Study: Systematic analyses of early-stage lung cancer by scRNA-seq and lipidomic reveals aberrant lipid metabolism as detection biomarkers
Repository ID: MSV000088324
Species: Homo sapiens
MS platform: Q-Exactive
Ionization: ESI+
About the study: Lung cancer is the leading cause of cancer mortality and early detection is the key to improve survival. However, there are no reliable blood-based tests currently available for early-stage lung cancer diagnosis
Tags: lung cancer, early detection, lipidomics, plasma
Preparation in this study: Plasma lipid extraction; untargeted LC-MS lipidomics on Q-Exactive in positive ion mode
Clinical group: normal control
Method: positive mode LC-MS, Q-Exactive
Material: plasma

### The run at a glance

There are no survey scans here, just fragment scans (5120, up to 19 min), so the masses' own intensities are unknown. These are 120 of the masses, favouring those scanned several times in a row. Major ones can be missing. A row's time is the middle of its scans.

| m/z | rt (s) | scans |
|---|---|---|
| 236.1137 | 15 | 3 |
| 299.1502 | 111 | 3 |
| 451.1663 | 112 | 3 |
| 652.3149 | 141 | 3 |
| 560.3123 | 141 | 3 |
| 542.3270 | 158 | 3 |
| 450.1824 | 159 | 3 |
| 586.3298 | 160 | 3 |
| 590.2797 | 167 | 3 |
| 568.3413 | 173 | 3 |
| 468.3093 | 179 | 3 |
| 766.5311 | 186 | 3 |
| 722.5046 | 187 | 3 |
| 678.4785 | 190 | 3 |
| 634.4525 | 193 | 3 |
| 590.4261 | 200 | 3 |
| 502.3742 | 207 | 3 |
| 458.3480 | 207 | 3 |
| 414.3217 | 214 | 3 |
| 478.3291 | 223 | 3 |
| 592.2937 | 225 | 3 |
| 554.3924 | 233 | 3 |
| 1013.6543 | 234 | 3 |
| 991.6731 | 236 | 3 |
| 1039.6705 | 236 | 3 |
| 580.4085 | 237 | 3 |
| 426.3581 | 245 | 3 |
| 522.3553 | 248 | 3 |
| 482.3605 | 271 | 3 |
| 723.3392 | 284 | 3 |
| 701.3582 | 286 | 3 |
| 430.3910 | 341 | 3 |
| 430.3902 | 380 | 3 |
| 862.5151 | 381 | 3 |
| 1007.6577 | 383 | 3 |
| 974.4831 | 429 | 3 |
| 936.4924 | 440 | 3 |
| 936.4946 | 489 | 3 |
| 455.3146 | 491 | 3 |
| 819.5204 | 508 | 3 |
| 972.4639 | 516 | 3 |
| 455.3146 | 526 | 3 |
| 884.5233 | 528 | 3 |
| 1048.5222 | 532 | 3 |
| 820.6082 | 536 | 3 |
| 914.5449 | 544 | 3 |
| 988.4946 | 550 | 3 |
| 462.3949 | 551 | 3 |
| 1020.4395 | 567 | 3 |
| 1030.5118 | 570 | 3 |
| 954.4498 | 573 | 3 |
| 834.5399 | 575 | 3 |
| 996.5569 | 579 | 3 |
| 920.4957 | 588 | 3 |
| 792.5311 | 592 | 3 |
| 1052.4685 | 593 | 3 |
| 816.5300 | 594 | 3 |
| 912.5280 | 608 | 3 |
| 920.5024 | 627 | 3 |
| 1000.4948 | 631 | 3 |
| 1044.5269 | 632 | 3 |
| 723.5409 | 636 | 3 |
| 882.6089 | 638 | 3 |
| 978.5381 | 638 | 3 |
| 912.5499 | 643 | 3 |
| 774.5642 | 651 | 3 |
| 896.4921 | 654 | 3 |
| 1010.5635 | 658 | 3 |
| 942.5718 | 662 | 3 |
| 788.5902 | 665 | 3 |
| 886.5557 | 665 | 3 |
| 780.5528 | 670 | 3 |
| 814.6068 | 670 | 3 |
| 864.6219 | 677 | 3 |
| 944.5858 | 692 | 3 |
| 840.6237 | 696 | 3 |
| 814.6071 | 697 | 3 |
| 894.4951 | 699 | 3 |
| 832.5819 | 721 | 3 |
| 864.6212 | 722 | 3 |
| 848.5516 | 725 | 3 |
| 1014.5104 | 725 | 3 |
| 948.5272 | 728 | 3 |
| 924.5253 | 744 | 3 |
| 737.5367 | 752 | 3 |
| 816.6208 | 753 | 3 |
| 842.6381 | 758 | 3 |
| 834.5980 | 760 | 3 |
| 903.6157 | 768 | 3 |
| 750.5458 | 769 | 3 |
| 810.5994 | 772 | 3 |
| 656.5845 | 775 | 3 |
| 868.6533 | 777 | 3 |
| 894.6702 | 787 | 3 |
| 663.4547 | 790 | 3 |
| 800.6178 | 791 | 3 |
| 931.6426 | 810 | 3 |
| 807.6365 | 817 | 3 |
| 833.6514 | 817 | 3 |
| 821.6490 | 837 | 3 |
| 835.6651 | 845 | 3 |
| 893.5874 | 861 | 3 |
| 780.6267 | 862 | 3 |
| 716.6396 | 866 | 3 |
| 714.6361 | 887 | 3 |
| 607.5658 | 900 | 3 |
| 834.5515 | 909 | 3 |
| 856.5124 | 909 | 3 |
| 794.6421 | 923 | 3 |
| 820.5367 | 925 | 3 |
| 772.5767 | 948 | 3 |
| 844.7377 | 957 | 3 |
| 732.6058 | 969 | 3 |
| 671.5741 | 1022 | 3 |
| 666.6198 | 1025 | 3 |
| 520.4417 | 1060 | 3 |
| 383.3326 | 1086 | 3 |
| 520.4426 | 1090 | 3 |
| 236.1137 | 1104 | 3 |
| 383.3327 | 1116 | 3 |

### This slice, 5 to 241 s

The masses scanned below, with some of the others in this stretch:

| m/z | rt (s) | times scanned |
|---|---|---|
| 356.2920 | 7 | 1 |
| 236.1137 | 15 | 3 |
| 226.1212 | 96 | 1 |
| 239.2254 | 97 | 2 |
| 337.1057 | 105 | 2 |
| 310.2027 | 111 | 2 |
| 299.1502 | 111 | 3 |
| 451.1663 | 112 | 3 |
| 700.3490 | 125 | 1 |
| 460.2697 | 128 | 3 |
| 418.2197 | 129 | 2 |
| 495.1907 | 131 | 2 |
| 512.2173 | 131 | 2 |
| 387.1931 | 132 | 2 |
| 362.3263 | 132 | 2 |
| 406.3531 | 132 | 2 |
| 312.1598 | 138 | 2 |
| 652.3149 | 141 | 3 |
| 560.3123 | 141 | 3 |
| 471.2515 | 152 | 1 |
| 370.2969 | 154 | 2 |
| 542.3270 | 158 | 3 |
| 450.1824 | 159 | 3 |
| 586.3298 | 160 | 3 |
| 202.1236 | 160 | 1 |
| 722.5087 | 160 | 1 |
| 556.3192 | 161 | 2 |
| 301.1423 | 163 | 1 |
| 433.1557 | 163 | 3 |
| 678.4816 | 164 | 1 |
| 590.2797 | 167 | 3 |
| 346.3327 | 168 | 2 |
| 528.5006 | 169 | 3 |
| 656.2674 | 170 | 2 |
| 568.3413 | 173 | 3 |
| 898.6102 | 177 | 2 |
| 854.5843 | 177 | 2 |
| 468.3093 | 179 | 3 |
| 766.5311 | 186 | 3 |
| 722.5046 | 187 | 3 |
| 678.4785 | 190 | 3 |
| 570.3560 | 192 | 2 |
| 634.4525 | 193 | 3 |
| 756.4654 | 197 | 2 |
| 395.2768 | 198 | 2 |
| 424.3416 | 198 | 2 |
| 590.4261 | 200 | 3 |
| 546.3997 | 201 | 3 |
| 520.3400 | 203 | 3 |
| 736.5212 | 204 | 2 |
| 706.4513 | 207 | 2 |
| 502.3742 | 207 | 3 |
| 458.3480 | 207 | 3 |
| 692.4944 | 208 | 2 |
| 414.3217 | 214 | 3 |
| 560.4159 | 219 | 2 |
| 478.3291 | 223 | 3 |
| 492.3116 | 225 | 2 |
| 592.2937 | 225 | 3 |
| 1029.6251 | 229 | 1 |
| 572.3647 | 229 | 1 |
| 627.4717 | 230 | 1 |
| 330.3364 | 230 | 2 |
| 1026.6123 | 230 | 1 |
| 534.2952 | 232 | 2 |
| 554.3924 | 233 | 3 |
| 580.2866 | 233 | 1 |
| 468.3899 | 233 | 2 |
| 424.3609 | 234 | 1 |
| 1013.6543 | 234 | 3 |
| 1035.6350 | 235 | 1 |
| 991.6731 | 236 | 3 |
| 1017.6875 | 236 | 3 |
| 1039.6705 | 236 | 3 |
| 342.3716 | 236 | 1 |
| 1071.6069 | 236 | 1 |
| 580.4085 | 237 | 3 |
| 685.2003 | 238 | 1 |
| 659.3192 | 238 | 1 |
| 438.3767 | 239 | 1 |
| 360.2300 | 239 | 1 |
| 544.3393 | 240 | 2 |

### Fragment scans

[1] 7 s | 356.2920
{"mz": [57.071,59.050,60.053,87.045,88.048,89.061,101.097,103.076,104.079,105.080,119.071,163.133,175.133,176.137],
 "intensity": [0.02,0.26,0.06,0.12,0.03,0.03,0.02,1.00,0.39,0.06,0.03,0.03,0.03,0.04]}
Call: Small ions: 87.045 C4H7O2+, 59.050 C3H7O+.

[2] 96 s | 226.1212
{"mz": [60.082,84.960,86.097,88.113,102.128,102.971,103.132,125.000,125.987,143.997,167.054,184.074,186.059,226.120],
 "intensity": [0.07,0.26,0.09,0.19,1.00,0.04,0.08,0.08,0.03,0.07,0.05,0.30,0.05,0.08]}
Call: Small ions: 102.128 C6H16N+, 88.113 C5H14N+, 86.097 C5H12N+, 60.082 C3H10N+. Tentative formulas, best first: C8H21NO4P+, score 0.18.

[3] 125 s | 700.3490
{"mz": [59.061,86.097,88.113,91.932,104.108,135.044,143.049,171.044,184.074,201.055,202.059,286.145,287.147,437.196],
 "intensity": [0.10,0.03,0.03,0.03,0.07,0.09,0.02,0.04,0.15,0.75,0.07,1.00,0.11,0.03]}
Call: Small ions: 104.108 C5H14NO+, 59.061 C2H7N2+.

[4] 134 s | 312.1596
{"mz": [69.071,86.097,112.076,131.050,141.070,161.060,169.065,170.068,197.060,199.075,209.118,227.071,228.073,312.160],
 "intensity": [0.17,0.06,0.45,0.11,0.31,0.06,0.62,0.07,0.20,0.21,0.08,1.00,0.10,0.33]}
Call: Likely Piperettine, O=C(C=CC=CC=Cc1ccc2c(c1)OCO2)N1CCCCC1 (C19H21NO3, [M+H]+). (p = 0.71). Likely class: Benzodioxoles.
Assigned peaks: 312.160 C19H22NO3+ (precursor); 227.071 C14H11O3+ (piece *C(=O)C=CC=CC=Cc1ccc2c(c1)OCO2); 209.118 C12H17O3+; 199.075 C13H11O2+ (piece *C=CC=CC=Cc1ccc2c(c1)OCO2); 197.060 C13H9O2+; 169.065 C12H9O+; 161.060 C10H9O2+; 141.070 C11H9+; 131.050 C9H7O+; 112.076 C6H10NO+ (piece *C(=O)N1CCCCC1); 86.097 C5H12N+ (piece *N1CCCCC1); 69.071 C5H9+
Chance of each structure for C19H21NO3 [M+H]+: Piperettine, O=C(C=CC=CC=Cc1ccc2c(c1)OCO2)N1CCCCC1: 0.71; other: 0.29

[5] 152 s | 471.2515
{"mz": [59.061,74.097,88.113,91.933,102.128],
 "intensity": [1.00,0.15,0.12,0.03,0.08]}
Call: Small ions: 102.128 C6H16N+, 88.113 C5H14N+, 74.097 C4H12N+, 59.061 C2H7N2+.

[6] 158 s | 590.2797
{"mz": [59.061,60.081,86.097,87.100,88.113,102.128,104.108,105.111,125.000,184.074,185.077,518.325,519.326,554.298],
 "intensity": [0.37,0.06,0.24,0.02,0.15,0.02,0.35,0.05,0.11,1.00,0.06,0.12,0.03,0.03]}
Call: Tentative formulas, best first: C32H45KN3O3S+, score 0.60. The first would be C32H45N3O3S as [M+K]+. If C32H45KN3O3S+: fragments: 104.108 C5H14NO+, 88.113 C5H14N+, 86.097 C5H12N+, 60.081 C3H10N+, 59.061 C2H7N2+.

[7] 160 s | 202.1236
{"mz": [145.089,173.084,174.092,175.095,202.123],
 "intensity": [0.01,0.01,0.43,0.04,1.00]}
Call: Tentatively 6-ethoxy-2,4-dimethylquinoline, CCOc1ccc2nc(C)cc(C)c2c1 (C13H15NO, [M+H]+). (p = 0.67). Likely class: Quinolines and derivatives.
Assigned peaks: 202.123 C13H16NO+ (precursor); 174.092 C11H12NO+
Chance of each structure for C13H15NO [M+H]+: 6-ethoxy-2,4-dimethylquinoline, CCOc1ccc2nc(C)cc(C)c2c1: 0.67; other: 0.33

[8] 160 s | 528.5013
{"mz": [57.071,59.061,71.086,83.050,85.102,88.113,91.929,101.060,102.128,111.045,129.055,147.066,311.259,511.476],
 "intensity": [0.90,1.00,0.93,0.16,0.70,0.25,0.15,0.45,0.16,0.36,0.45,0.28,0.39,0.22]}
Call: The ion is C32H66NO4+. (p = 0.95). Likely class: Fatty Acyls.
Assigned peaks: 511.476 C32H63O4+; 147.066 C6H11O4+; 129.055 C6H9O3+; 111.045 C6H7O2+; 101.060 C5H9O2+; 85.102 C6H13+; 83.050 C5H7O+; 71.086 C5H11+; 57.071 C4H9+

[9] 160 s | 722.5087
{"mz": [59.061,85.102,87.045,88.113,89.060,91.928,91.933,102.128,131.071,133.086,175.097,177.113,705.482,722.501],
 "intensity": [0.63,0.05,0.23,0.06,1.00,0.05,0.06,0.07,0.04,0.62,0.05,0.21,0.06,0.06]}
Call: Ion C37H72NO12+, likely [M+NH4]+ of C37H68O12; structure open. This scan alone may not settle the call. (p = 0.72).
Assigned peaks: 722.501 C37H72NO12+ (precursor); 705.482 C37H69O12+; 177.113 C8H17O4+; 175.097 C8H15O4+; 133.086 C6H13O3+; 131.071 C6H11O3+; 89.060 C4H9O2+; 87.045 C4H7O2+; 85.102 C6H13+
Chance of each structure for C37H68O12 [M+NH4]+: CCCCCCCCCc1ccc(OCCOCCOCCOCCOCCOCCOCCOCCOCCOCCOCCO)cc1: 0.36; other: 0.64

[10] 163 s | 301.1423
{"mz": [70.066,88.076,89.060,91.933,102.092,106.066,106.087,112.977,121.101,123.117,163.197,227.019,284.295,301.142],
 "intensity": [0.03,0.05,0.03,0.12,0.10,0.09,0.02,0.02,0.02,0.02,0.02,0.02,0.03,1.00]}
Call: Small ions: 106.087 C4H12NO2+, 106.066 C7H8N+, 89.060 C4H9O2+, 88.076 C4H10NO+, 70.066 C4H8N+.

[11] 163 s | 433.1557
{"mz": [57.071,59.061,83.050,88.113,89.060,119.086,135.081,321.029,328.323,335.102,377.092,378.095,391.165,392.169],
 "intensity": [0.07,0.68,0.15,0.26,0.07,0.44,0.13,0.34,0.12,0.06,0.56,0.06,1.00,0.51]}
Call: Small ions: 119.086 C9H11+, 89.060 C4H9O2+, 88.113 C5H14N+, 59.061 C2H7N2+, 57.071 C4H9+.

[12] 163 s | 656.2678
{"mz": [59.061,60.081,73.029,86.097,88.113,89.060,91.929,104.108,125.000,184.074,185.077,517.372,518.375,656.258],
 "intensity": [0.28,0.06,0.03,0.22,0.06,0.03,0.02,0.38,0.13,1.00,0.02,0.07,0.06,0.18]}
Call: Small ions: 104.108 C5H14NO+, 88.113 C5H14N+, 86.097 C5H12N+, 60.081 C3H10N+, 59.061 C2H7N2+.

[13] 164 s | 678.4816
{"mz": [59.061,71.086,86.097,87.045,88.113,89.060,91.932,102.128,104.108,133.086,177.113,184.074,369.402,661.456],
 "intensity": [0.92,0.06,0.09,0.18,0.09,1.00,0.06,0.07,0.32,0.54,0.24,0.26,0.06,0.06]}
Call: The ion is C35H68NO11+. This scan alone may not settle the call. (p = 0.91).
Assigned peaks: 661.456 C35H65O11+; 177.113 C8H17O4+; 133.086 C6H13O3+; 89.060 C4H9O2+; 87.045 C4H7O2+; 71.086 C5H11+

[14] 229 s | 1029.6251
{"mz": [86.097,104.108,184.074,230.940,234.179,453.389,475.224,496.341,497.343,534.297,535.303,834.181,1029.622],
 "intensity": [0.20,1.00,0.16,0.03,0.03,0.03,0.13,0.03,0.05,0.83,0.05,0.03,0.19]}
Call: Ion formula probably C48H100KN2O14P2+. This ion alone may not settle the call. (p = 0.74).
Assigned peaks: 104.108 C5H14NO+; 86.097 C5H12N+

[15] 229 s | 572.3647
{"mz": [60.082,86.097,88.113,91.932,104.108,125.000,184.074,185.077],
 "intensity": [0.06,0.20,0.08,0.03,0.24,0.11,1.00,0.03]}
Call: Ion formula probably C30H53NO7P+. What was isolated is the M+2 isotope of that ion. (p = 0.64)

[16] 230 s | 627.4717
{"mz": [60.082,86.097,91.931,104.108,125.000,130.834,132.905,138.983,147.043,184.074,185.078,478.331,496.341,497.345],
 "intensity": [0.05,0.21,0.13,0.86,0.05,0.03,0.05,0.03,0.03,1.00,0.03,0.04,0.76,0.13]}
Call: Ion C31H68N2O8P+, likely [M+NH4]+ of C31H64NO8P; structure open. (p = 0.82). Likely class: Glycerophospholipids.
Assigned peaks: 496.341 C24H51NO7P+; 104.108 C5H14NO+; 86.097 C5H12N+; 60.082 C3H10N+
Chance of each structure for C31H64NO8P [M+NH4]+: CCCCCCCCCCCCCCCC(=O)OCC(COP(=O)([O-])OCC[N+](C)(C)C)OC(O)CCCCCC (in silico): 0.07; CCCCCCCCCCCCCCCC(=O)OCC(COP(=O)([O-])OCC[N+](C)(C)C)OCCCCCCCO (in silico): 0.06; other: 0.87

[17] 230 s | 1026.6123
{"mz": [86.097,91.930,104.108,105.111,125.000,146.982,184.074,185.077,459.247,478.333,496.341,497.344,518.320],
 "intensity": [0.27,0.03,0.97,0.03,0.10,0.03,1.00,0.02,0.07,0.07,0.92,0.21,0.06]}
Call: Small ions: 104.108 C5H14NO+, 86.097 C5H12N+.

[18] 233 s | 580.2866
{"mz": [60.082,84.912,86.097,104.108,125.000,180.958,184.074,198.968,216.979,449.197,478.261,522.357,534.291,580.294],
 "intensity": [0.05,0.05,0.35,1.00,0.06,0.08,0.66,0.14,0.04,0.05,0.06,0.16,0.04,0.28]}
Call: Small ions: 104.108 C5H14NO+, 86.097 C5H12N+, 60.082 C3H10N+.

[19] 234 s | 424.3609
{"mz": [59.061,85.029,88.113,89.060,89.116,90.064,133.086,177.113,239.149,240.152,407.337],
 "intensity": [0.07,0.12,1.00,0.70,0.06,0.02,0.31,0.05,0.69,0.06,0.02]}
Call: Ion formula probably C22H50NO6+. (p = 0.86). Likely class: Organooxygen compounds.
Assigned peaks: 239.149 C10H23O6+; 85.029 C4H5O2+

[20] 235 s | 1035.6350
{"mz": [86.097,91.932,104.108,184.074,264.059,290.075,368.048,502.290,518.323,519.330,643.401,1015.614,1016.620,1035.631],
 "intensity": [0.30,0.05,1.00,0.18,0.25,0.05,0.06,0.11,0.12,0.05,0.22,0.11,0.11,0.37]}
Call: Small ions: 104.108 C5H14NO+, 86.097 C5H12N+.

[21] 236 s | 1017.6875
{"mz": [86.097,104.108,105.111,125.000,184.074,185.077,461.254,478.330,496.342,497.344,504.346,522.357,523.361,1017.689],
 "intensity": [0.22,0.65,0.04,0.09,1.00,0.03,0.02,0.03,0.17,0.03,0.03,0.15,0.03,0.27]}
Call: Small ions: 104.108 C5H14NO+, 86.097 C5H12N+.

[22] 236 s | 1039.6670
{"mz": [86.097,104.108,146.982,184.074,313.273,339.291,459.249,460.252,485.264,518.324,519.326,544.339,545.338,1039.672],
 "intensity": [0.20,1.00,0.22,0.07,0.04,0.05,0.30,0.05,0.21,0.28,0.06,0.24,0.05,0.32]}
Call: Tentatively the lipid LPC 18:2 (C26H50NO7P, [2M+H]+). This ion alone may not settle the call. (p = 0.68).
Assigned peaks: 1039.672 C52H101N2O14P2+ (precursor); 339.291 C21H39O3+; 313.273 C19H37O3+; 104.108 C5H14NO+; 86.097 C5H12N+

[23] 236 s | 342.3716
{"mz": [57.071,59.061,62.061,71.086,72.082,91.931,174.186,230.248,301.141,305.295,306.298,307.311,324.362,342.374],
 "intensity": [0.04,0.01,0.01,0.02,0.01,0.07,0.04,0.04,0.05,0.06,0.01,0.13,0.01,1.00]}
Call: Small ions: 174.186 C10H24NO+, 72.082 C4H10N+, 71.086 C5H11+, 62.061 C2H8NO+, 59.061 C2H7N2+, 57.071 C4H9+.

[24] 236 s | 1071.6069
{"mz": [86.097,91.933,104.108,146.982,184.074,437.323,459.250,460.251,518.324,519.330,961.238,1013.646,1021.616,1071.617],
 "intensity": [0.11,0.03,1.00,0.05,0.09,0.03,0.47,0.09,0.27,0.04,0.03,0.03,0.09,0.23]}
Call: Small ions: 104.108 C5H14NO+, 86.097 C5H12N+.

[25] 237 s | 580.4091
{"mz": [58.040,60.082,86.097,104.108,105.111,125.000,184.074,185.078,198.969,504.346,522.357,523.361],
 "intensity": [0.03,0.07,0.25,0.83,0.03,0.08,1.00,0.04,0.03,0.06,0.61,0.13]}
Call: Ion formula probably C28H59N3O7P+. (p = 0.74).
Assigned peaks: 522.357 C26H53NO7P+; 504.346 C26H51NO6P+; 125.000 C2H6O4P+; 104.108 C5H14NO+; 86.097 C5H12N+; 60.082 C3H10N+

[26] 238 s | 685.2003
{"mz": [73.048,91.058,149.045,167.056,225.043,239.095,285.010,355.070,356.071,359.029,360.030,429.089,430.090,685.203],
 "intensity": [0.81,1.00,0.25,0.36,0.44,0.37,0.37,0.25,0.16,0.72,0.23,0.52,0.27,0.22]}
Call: Reads as siloxane background ion. (p = 0.95)

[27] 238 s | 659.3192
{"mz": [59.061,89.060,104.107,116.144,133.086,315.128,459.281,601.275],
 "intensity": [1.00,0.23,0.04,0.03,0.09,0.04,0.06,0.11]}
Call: Small ions: 89.060 C4H9O2+, 59.061 C2H7N2+.

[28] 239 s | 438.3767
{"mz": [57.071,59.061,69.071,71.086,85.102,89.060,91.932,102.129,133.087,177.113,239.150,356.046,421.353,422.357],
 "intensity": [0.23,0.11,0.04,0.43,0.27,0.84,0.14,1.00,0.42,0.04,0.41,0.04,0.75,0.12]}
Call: Ion formula probably C23H52NO6+. (p = 0.77).
Assigned peaks: 421.353 C23H49O6+; 239.150 C10H23O6+; 85.102 C6H13+; 71.086 C5H11+; 69.071 C5H9+; 57.071 C4H9+

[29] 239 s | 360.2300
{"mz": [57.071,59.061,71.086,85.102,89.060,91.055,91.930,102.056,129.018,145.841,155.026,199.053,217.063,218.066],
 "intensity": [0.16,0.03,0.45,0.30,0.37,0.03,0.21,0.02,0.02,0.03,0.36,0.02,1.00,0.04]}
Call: Ion C19H35ClNO3+, likely [M+NH4]+ of C19H31ClO3; structure open. (p = 0.77).
Assigned peaks: 217.063 C10H14ClO3+; 155.026 C8H8ClO+; 85.102 C6H13+; 71.086 C5H11+; 57.071 C4H9+

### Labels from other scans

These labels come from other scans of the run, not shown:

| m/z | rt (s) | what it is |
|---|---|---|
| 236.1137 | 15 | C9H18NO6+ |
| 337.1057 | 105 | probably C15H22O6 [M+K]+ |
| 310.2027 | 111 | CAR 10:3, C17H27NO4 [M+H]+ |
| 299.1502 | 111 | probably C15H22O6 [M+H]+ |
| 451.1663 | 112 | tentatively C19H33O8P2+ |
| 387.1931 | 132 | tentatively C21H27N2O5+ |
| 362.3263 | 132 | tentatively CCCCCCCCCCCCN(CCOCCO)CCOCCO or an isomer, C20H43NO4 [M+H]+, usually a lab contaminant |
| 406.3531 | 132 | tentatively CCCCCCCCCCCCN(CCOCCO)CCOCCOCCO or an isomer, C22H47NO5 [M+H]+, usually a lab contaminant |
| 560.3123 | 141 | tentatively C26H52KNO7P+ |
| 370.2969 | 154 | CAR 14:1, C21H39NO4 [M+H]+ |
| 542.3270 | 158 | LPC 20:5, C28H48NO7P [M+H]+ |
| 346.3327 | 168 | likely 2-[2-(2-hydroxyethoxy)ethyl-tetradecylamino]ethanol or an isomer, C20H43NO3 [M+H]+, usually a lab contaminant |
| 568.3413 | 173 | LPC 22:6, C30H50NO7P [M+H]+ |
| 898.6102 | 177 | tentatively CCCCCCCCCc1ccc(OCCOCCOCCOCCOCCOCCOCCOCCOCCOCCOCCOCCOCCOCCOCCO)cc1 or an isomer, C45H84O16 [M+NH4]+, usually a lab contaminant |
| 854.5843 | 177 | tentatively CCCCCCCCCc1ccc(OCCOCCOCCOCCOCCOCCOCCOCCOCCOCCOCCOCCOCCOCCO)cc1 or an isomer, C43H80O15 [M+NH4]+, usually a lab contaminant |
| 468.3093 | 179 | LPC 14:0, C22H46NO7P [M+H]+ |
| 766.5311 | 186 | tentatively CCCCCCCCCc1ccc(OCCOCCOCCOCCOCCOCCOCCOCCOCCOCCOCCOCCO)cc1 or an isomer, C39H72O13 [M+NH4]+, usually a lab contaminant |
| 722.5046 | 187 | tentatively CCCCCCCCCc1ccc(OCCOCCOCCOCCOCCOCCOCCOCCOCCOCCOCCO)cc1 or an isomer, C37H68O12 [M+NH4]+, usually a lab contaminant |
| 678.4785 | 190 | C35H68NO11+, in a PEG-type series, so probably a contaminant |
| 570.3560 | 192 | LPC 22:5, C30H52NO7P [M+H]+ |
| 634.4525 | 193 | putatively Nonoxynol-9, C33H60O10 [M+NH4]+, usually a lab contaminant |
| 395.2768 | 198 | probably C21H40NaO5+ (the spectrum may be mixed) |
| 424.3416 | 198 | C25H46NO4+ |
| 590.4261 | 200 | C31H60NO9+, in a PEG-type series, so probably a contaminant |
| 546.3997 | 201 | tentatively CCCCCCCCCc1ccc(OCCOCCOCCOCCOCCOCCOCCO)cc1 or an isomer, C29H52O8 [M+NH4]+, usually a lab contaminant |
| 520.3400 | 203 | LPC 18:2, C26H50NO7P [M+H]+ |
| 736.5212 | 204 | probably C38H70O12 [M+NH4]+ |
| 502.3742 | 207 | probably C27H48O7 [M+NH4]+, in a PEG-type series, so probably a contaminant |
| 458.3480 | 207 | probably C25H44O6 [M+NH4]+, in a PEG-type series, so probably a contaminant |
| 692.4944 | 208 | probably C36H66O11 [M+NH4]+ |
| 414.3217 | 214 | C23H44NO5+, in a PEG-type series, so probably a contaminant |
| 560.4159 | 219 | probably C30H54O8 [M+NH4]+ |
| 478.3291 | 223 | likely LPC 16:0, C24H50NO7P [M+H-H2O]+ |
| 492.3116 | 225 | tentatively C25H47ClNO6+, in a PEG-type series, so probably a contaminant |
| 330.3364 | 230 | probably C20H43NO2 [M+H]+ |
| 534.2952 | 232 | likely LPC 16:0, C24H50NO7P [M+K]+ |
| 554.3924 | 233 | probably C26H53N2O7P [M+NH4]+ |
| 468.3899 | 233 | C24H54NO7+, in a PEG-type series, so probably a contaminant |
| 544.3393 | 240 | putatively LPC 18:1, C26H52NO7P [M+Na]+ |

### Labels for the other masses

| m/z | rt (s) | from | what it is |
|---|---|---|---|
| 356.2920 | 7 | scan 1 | unlabelled |
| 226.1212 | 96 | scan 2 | unlabelled |
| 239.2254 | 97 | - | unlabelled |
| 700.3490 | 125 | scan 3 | unlabelled |
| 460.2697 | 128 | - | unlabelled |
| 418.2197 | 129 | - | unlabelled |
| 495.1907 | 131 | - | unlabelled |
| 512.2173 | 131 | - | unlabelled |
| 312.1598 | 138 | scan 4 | likely Piperettine, C19H21NO3 [M+H]+ |
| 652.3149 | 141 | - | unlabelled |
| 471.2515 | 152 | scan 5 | unlabelled |
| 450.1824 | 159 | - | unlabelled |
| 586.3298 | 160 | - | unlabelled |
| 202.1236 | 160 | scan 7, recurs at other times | tentatively 6-ethoxy-2,4-dimethylquinoline, C13H15NO [M+H]+ (perhaps background, or a peak's tail) |
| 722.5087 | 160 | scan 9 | probably C37H68O12 [M+NH4]+ |
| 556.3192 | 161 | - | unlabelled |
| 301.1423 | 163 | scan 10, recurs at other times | unlabelled (perhaps background, or a peak's tail) |
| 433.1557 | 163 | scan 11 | unlabelled |
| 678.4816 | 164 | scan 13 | probably C35H68NO11+ |
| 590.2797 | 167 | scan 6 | unlabelled |
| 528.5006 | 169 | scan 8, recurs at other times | C32H66NO4+ (perhaps background, or a peak's tail) |
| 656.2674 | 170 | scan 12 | unlabelled |
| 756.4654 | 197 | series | probably an ethoxylated polymer, one of a series 44.026 Da apart in neutral mass |
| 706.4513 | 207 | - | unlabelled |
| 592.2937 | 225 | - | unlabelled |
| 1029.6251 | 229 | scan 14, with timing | probably [2M+K]+ of the molecule that gives 534.2952 (likely LPC 16:0) |
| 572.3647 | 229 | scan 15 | perhaps an isotope peak of C30H53NO7P+ |
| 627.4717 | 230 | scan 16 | probably C31H64NO8P [M+NH4]+ |
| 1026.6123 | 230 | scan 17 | unlabelled |
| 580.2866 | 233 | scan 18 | unlabelled |
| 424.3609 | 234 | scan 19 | tentatively C22H50NO6+ |
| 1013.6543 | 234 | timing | probably [2M+Na]+ of the molecule that gives 534.2952 (likely LPC 16:0) |
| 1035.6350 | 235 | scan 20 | unlabelled |
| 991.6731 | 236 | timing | probably [2M+H]+ of the molecule that gives 534.2952 (likely LPC 16:0) |
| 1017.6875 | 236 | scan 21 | unlabelled |
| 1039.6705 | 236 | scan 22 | tentatively LPC 18:2, C26H50NO7P [2M+H]+ |
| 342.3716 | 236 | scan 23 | unlabelled |
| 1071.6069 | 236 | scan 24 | unlabelled |
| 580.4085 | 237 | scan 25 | tentatively C28H59N3O7P+ |
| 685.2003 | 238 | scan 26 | probably a siloxane background ion |
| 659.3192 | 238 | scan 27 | unlabelled |
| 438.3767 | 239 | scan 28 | tentatively C23H52NO6+ |
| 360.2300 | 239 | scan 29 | probably C19H31ClO3 [M+NH4]+ |

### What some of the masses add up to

- At 232 s, 4 masses probably come from one molecule, likely LPC 16:0 (C24H50NO7P): 534.2952 [M+K]+, 991.6731 [2M+H]+, 1013.6543 [2M+Na]+ and 1029.6251 [2M+K]+.